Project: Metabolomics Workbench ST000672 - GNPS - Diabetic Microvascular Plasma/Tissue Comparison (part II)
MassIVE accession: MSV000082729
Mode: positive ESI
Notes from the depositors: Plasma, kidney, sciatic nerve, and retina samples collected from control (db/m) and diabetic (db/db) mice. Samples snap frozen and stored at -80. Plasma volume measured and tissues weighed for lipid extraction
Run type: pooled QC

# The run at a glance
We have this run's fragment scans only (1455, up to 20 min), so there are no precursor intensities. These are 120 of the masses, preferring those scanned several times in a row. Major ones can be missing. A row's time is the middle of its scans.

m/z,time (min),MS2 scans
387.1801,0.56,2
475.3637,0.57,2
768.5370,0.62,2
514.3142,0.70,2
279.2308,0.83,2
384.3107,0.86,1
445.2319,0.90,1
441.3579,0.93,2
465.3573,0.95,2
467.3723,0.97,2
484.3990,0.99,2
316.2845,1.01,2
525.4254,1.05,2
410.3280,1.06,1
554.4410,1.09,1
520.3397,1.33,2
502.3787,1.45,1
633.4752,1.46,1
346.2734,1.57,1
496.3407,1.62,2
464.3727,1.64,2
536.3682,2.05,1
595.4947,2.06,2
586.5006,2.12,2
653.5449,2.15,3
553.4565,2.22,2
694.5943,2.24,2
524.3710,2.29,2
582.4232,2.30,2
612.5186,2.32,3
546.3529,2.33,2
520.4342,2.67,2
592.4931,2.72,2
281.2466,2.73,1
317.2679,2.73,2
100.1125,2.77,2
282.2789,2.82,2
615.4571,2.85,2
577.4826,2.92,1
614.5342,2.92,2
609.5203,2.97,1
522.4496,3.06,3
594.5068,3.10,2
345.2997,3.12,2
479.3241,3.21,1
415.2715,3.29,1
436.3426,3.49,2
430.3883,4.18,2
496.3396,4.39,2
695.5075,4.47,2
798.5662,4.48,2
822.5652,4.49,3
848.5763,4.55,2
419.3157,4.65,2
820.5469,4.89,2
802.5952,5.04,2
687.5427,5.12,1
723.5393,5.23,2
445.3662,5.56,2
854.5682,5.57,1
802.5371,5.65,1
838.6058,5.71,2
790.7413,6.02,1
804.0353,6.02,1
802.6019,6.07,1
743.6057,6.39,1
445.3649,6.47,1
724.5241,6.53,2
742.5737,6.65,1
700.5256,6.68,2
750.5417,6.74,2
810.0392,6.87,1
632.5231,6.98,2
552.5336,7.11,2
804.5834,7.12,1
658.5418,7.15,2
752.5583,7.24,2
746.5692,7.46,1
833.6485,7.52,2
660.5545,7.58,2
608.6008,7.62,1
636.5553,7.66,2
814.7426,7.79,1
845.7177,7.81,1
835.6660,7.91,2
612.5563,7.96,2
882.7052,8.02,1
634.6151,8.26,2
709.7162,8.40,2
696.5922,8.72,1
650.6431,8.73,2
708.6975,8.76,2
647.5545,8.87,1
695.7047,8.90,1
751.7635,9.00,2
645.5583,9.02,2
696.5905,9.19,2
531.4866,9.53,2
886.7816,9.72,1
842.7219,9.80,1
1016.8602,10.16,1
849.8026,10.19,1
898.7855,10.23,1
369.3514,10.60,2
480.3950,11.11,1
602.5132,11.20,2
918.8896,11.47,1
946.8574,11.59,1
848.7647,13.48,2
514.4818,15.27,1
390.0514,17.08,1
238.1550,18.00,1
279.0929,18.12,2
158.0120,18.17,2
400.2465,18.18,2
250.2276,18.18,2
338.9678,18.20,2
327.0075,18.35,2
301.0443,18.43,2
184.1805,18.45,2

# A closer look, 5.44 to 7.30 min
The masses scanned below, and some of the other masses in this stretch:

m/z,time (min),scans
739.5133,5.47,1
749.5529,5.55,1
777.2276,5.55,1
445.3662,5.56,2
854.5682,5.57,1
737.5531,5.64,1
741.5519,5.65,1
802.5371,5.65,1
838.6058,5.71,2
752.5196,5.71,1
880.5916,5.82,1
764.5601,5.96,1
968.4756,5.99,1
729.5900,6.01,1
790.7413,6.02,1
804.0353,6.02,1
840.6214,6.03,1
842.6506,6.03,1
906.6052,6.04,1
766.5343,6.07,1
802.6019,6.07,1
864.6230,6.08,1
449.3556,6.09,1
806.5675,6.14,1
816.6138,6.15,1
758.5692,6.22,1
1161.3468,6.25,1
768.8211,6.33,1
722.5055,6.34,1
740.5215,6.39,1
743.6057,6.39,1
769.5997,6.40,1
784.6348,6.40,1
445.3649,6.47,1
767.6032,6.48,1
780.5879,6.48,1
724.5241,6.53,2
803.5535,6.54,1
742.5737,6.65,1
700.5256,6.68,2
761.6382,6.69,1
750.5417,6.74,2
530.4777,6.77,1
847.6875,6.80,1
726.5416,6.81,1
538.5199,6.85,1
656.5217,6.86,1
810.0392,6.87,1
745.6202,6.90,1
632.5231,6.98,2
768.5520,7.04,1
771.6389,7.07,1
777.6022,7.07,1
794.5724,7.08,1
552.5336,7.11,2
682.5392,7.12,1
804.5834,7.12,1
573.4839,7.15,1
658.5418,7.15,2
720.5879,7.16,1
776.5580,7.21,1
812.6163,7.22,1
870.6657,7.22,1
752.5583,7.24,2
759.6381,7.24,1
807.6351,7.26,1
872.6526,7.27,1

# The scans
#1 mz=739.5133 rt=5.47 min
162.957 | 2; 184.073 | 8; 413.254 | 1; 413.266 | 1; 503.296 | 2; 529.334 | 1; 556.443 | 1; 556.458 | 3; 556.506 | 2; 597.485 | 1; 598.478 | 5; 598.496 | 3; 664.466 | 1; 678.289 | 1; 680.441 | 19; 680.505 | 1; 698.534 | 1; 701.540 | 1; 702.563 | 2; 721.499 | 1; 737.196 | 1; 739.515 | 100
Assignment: Precursor loses C3H9N to 680.441, C2H8NO4P to 598.496.

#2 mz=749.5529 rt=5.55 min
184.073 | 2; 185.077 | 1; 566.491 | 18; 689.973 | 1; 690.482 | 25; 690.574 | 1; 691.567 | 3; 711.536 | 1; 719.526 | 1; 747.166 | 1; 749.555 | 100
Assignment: C41H79N2NaO6P+; most likely C41H79N2O6P as [M+Na]+. No structure assigned. Class: Sphingolipids.
Fragment ions: m/z 690.482 C38H70NNaO6P+; m/z 749.555 C41H79N2NaO6P+ precursor

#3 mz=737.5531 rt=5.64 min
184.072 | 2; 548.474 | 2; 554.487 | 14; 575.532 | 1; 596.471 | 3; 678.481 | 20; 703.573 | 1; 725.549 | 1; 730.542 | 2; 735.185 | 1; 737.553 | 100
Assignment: C40H79N2NaO6P+; most likely C40H79N2O6P as [M+Na]+. No structure assigned.
Fragment ions: m/z 678.481 C37H70NNaO6P+; m/z 737.553 C40H79N2NaO6P+ precursor

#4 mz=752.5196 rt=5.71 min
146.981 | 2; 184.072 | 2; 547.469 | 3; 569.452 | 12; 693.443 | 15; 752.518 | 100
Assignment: C40H76NNaO8P+; most likely C40H76NO8P as [M+Na]+. No structure assigned. Class: Glycerophospholipids.
Fragment ions: m/z 146.981 C2H5NaO4P+; m/z 547.469 C33H64NaO4+; m/z 693.443 C37H67NaO8P+; m/z 752.518 C40H76NNaO8P+ precursor

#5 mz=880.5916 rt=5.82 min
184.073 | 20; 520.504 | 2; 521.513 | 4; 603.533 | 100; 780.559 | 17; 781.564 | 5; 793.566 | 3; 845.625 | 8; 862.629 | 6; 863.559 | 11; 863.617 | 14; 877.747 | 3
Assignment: Level 3: PI 36:2 | C45H83O13P | [M+NH4]+. Sum composition; the individual chains are not resolved.
Fragment ions: m/z 603.533 C39H71O4+

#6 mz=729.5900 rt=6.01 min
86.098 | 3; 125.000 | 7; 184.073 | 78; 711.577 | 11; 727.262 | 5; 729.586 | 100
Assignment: SM 36:2;O2, C41H81N2O6P, [M+H]+; sphingomyelin by its class-specific fragments.
Fragment ions: m/z 125.000 C2H6O4P+; m/z 184.073 C5H15NO4P+; m/z 711.577 C41H80N2O5P+; m/z 729.586 C41H82N2O6P+ precursor

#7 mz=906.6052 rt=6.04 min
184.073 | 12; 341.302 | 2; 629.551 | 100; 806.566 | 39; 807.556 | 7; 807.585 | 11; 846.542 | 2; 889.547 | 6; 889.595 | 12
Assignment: Ion formula C47H89NO13P+; adduct and structure open. Class: Glycerophospholipids.
Fragment ions: m/z 184.073 C5H15NO4P+; m/z 629.551 C41H73O4+; m/z 807.556 C46H80O9P+

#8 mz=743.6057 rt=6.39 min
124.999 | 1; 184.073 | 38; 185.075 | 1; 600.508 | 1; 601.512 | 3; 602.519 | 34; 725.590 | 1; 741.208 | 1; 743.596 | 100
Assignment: SM 37:2;O2, C42H83N2O6P, [M+H]+; sphingomyelin by its class-specific fragments.
Fragment ions: m/z 184.073 C5H15NO4P+

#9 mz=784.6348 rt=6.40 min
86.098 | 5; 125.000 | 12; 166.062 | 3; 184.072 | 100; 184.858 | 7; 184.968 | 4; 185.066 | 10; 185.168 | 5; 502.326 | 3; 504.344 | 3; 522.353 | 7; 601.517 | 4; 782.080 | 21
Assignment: Tentative composition C44H87N3O6P+. Another ion of the same compound would help confirm this.
Fragment ions: m/z 125.000 C2H6O4P+

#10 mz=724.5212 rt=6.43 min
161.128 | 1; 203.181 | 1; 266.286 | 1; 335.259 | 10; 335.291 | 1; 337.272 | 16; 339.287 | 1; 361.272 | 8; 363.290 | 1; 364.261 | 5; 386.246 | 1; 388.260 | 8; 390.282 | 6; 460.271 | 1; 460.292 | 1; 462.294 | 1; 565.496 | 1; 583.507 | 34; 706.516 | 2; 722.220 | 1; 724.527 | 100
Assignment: C41H75NO7P+; most likely C41H74NO7P as [M+H]+. No structure assigned. Class: Glycerophospholipids.
Fragment ions: m/z 335.259 C21H35O3+; m/z 361.272 C23H37O3+; m/z 364.261 C18H39NO4P+; m/z 388.260 C20H39NO4P+; m/z 583.507 C39H67O3+; m/z 706.516 C41H73NO6P+; m/z 724.527 C41H75NO7P+ precursor

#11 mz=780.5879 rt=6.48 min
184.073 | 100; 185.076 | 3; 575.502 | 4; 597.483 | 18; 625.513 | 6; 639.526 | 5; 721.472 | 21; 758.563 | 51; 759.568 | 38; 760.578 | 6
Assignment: Formula only (level 4): ion C45H83NO7P+; adduct uncertain.
Fragment ions: m/z 184.073 C5H15NO4P+; m/z 597.483 C32H70O7P+

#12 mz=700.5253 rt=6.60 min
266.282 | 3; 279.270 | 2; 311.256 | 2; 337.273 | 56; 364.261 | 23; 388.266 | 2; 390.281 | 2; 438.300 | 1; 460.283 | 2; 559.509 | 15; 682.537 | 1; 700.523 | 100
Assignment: Level 3: C39H74NO7P | [M+H]+ | PE O-34:3 or isomer. (ether phosphatidylethanolamine).
Fragment ions: m/z 279.270 C19H35O+; m/z 337.273 C21H37O3+; m/z 364.261 C18H39NO4P+; m/z 438.300 C21H45NO6P+; m/z 460.283 C23H43NO6P+; m/z 559.509 C37H67O3+; m/z 700.523 C39H75NO7P+ precursor

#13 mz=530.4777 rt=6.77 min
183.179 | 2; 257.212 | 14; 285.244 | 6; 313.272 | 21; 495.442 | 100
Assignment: Lipid: DG 28:0 (C31H60O5, [M+NH4]+). Sum composition; the individual chains are not resolved.
Fragment ions: m/z 257.212 C15H29O3+; m/z 285.244 C17H33O3+; m/z 313.272 C19H37O3+; m/z 495.442 C31H59O4+

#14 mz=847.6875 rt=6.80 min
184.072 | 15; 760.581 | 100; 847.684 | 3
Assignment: Probably PC 39:1, C47H92NO8P, as [M+NH4]+.
Fragment ions: m/z 184.072 C5H15NO4P+; m/z 760.581 C42H83NO8P+; m/z 847.684 C47H96N2O8P+ precursor

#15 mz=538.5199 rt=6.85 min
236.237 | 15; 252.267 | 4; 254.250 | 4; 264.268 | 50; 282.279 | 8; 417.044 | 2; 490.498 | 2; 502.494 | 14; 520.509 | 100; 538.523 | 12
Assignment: Cer 34:1;O2, C34H67NO3, [M+H]+; ceramide by its class-specific fragments.
Fragment ions: m/z 236.237 C16H30N+; m/z 264.268 C18H34N+; m/z 282.279 C18H36NO+; m/z 520.509 C34H66NO2+; m/z 538.523 C34H68NO3+ precursor

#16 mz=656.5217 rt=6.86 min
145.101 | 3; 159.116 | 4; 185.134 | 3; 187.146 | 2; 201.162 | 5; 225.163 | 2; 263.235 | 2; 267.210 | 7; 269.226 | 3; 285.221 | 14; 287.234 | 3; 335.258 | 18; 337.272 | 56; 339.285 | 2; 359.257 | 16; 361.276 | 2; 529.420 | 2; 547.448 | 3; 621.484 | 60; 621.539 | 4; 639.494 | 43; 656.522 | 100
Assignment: Lipid: DG 18:2_20:5 (C41H66O5, [M+NH4]+).
Fragment ions: m/z 145.101 C11H13+; m/z 159.116 C12H15+; m/z 267.210 C20H27+; m/z 269.226 C20H29+; m/z 285.221 C20H29O+; m/z 335.258 C21H35O3+; m/z 337.272 C21H37O3+; m/z 359.257 C23H35O3+; m/z 547.448 C38H59O2+; m/z 656.522 C41H70NO5+ precursor

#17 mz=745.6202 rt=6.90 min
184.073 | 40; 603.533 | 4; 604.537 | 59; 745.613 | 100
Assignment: Level 3: SM 37:1;O2 | C42H85N2O6P | [M+H]+.
Fragment ions: m/z 184.073 C5H15NO4P+

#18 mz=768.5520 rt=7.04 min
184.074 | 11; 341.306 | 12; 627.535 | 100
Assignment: Ion formula C43H79NO8P+; adduct and structure open. Class: Glycerophospholipids.
Fragment ions: m/z 184.074 C5H15NO4P+; m/z 341.306 C21H41O3+; m/z 627.535 C41H71O4+

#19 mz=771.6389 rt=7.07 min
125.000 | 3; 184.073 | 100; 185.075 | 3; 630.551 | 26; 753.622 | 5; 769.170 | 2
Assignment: [M+H]+ of SM 39:2;O2, C44H87N2O6P (rule-based lipid annotation).
Fragment ions: m/z 184.073 C5H15NO4P+

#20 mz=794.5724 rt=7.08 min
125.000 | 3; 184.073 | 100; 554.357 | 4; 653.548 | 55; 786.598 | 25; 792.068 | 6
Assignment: Ion formula C45H81NO8P+; adduct and structure open. Class: Glycerophospholipids.
Fragment ions: m/z 184.073 C5H15NO4P+

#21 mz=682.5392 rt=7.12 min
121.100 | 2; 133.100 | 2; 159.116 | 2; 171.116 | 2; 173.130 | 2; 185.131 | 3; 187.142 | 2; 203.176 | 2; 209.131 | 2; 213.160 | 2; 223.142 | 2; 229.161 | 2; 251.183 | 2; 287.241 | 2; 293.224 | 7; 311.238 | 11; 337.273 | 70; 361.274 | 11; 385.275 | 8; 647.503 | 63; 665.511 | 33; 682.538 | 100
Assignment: Tentative composition C43H72NO5+.
Fragment ions: m/z 311.238 C22H31O+; m/z 337.273 C21H37O3+; m/z 361.274 C23H37O3+; m/z 385.275 C25H37O3+; m/z 647.503 C43H67O4+; m/z 665.511 C43H69O5+; m/z 682.538 C43H72NO5+ precursor

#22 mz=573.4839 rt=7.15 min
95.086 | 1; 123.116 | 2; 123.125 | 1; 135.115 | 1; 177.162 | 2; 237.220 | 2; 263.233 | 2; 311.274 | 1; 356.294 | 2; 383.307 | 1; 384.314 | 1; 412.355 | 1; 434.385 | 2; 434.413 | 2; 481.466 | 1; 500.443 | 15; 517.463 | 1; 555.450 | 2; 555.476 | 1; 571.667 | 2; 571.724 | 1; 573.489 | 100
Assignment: Small ions: 95.086 C7H11+.

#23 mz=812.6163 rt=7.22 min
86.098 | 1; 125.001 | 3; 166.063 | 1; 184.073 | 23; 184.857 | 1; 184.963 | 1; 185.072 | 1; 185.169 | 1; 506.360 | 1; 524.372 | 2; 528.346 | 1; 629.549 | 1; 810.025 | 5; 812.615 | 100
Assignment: PC 38:3, C46H86NO8P, [M+H]+; phosphatidylcholine by its class-specific fragments.
Fragment ions: m/z 125.001 C2H6O4P+; m/z 184.073 C5H15NO4P+; m/z 524.372 C26H55NO7P+; m/z 812.615 C46H87NO8P+ precursor

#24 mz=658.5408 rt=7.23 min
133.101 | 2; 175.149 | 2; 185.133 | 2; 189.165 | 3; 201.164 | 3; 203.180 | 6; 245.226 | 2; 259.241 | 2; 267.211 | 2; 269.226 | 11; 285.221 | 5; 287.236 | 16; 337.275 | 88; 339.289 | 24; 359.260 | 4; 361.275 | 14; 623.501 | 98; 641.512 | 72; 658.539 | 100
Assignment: DG 18:2_20:4, C41H68O5, [M+NH4]+; diacylglycerol by its class-specific fragments. Chain lengths come from the fragments; sn-positions and double-bond positions are open.
Fragment ions: m/z 203.180 C15H23+; m/z 269.226 C20H29+; m/z 285.221 C20H29O+; m/z 287.236 C20H31O+; m/z 337.275 C21H37O3+; m/z 339.289 C21H39O3+; m/z 359.260 C23H35O3+; m/z 361.275 C23H37O3+; m/z 623.501 C41H67O4+; m/z 641.512 C41H69O5+; m/z 658.539 C41H72NO5+ precursor

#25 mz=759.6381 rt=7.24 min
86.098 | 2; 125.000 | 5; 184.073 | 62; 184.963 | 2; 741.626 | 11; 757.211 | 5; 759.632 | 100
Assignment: Level 3: SM 38:1;O2 | C43H87N2O6P | [M+H]+.
Fragment ions: m/z 125.000 C2H6O4P+; m/z 184.073 C5H15NO4P+; m/z 741.626 C43H86N2O5P+; m/z 759.632 C43H88N2O6P+ precursor

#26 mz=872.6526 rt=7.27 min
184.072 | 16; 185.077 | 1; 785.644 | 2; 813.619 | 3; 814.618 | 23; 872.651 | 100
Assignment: ether phosphatidylcholine; PC O-44:8; C52H90NO7P; [M+H]+.
Fragment ions: m/z 813.619 C50H86O6P+; m/z 872.651 C52H91NO7P+ precursor

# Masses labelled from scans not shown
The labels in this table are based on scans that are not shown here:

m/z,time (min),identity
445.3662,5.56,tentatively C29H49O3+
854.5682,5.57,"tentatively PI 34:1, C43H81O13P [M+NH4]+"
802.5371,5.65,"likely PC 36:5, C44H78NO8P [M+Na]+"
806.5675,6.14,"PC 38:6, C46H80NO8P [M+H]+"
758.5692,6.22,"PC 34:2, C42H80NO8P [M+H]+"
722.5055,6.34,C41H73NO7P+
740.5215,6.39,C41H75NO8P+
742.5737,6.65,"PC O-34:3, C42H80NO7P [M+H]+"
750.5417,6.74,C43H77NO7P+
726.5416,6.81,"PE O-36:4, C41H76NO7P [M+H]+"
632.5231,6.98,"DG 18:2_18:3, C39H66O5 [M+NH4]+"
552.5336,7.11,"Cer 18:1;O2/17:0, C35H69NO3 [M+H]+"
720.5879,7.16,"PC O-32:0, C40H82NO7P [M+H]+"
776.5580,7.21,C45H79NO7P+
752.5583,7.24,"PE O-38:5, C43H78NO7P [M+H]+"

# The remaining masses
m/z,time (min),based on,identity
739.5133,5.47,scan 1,unlabelled
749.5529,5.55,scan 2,probably C41H79N2O6P [M+Na]+
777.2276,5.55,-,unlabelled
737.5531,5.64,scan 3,probably C40H79N2O6P [M+Na]+
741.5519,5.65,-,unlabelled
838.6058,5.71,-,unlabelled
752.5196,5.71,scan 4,probably C40H76NO8P [M+Na]+
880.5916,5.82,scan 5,"PI 36:2, C45H83O13P [M+NH4]+"
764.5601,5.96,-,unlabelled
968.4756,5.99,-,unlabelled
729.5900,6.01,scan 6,"SM 36:2;O2, C41H81N2O6P [M+H]+"
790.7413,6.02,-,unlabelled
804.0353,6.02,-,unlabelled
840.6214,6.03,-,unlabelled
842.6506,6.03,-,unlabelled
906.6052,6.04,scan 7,C47H89NO13P+
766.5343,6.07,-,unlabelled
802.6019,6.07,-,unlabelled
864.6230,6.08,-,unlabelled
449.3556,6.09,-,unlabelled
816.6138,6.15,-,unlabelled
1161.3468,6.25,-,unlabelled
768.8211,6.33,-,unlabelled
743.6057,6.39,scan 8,"SM 37:2;O2, C42H83N2O6P [M+H]+"
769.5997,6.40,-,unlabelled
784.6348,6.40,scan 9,tentatively C44H87N3O6P+
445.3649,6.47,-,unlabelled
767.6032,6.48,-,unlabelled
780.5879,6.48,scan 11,C45H83NO7P+
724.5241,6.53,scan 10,probably C41H74NO7P [M+H]+
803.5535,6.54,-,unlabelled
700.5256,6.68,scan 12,"tentatively PE O-34:3 or an isomer, C39H74NO7P [M+H]+"
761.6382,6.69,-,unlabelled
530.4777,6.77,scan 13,"DG 28:0, C31H60O5 [M+NH4]+"
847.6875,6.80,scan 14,"likely PC 39:1, C47H92NO8P [M+NH4]+"
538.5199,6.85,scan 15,"Cer 34:1;O2, C34H67NO3 [M+H]+"
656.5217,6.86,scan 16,"DG 18:2_20:5, C41H66O5 [M+NH4]+"
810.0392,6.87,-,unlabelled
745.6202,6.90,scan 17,"SM 37:1;O2, C42H85N2O6P [M+H]+"
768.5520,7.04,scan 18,C43H79NO8P+
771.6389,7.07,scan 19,"SM 39:2;O2, C44H87N2O6P [M+H]+"
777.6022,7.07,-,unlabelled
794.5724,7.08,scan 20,C45H81NO8P+
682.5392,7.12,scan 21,tentatively C43H72NO5+
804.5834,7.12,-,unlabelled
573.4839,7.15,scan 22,unlabelled
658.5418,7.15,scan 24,"DG 18:2_20:4, C41H68O5 [M+NH4]+"
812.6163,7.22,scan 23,"PC 38:3, C46H86NO8P [M+H]+"
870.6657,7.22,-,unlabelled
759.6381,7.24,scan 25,"SM 38:1;O2, C43H87N2O6P [M+H]+"
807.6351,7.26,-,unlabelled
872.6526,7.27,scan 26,"PC O-44:8, C52H90NO7P [M+H]+"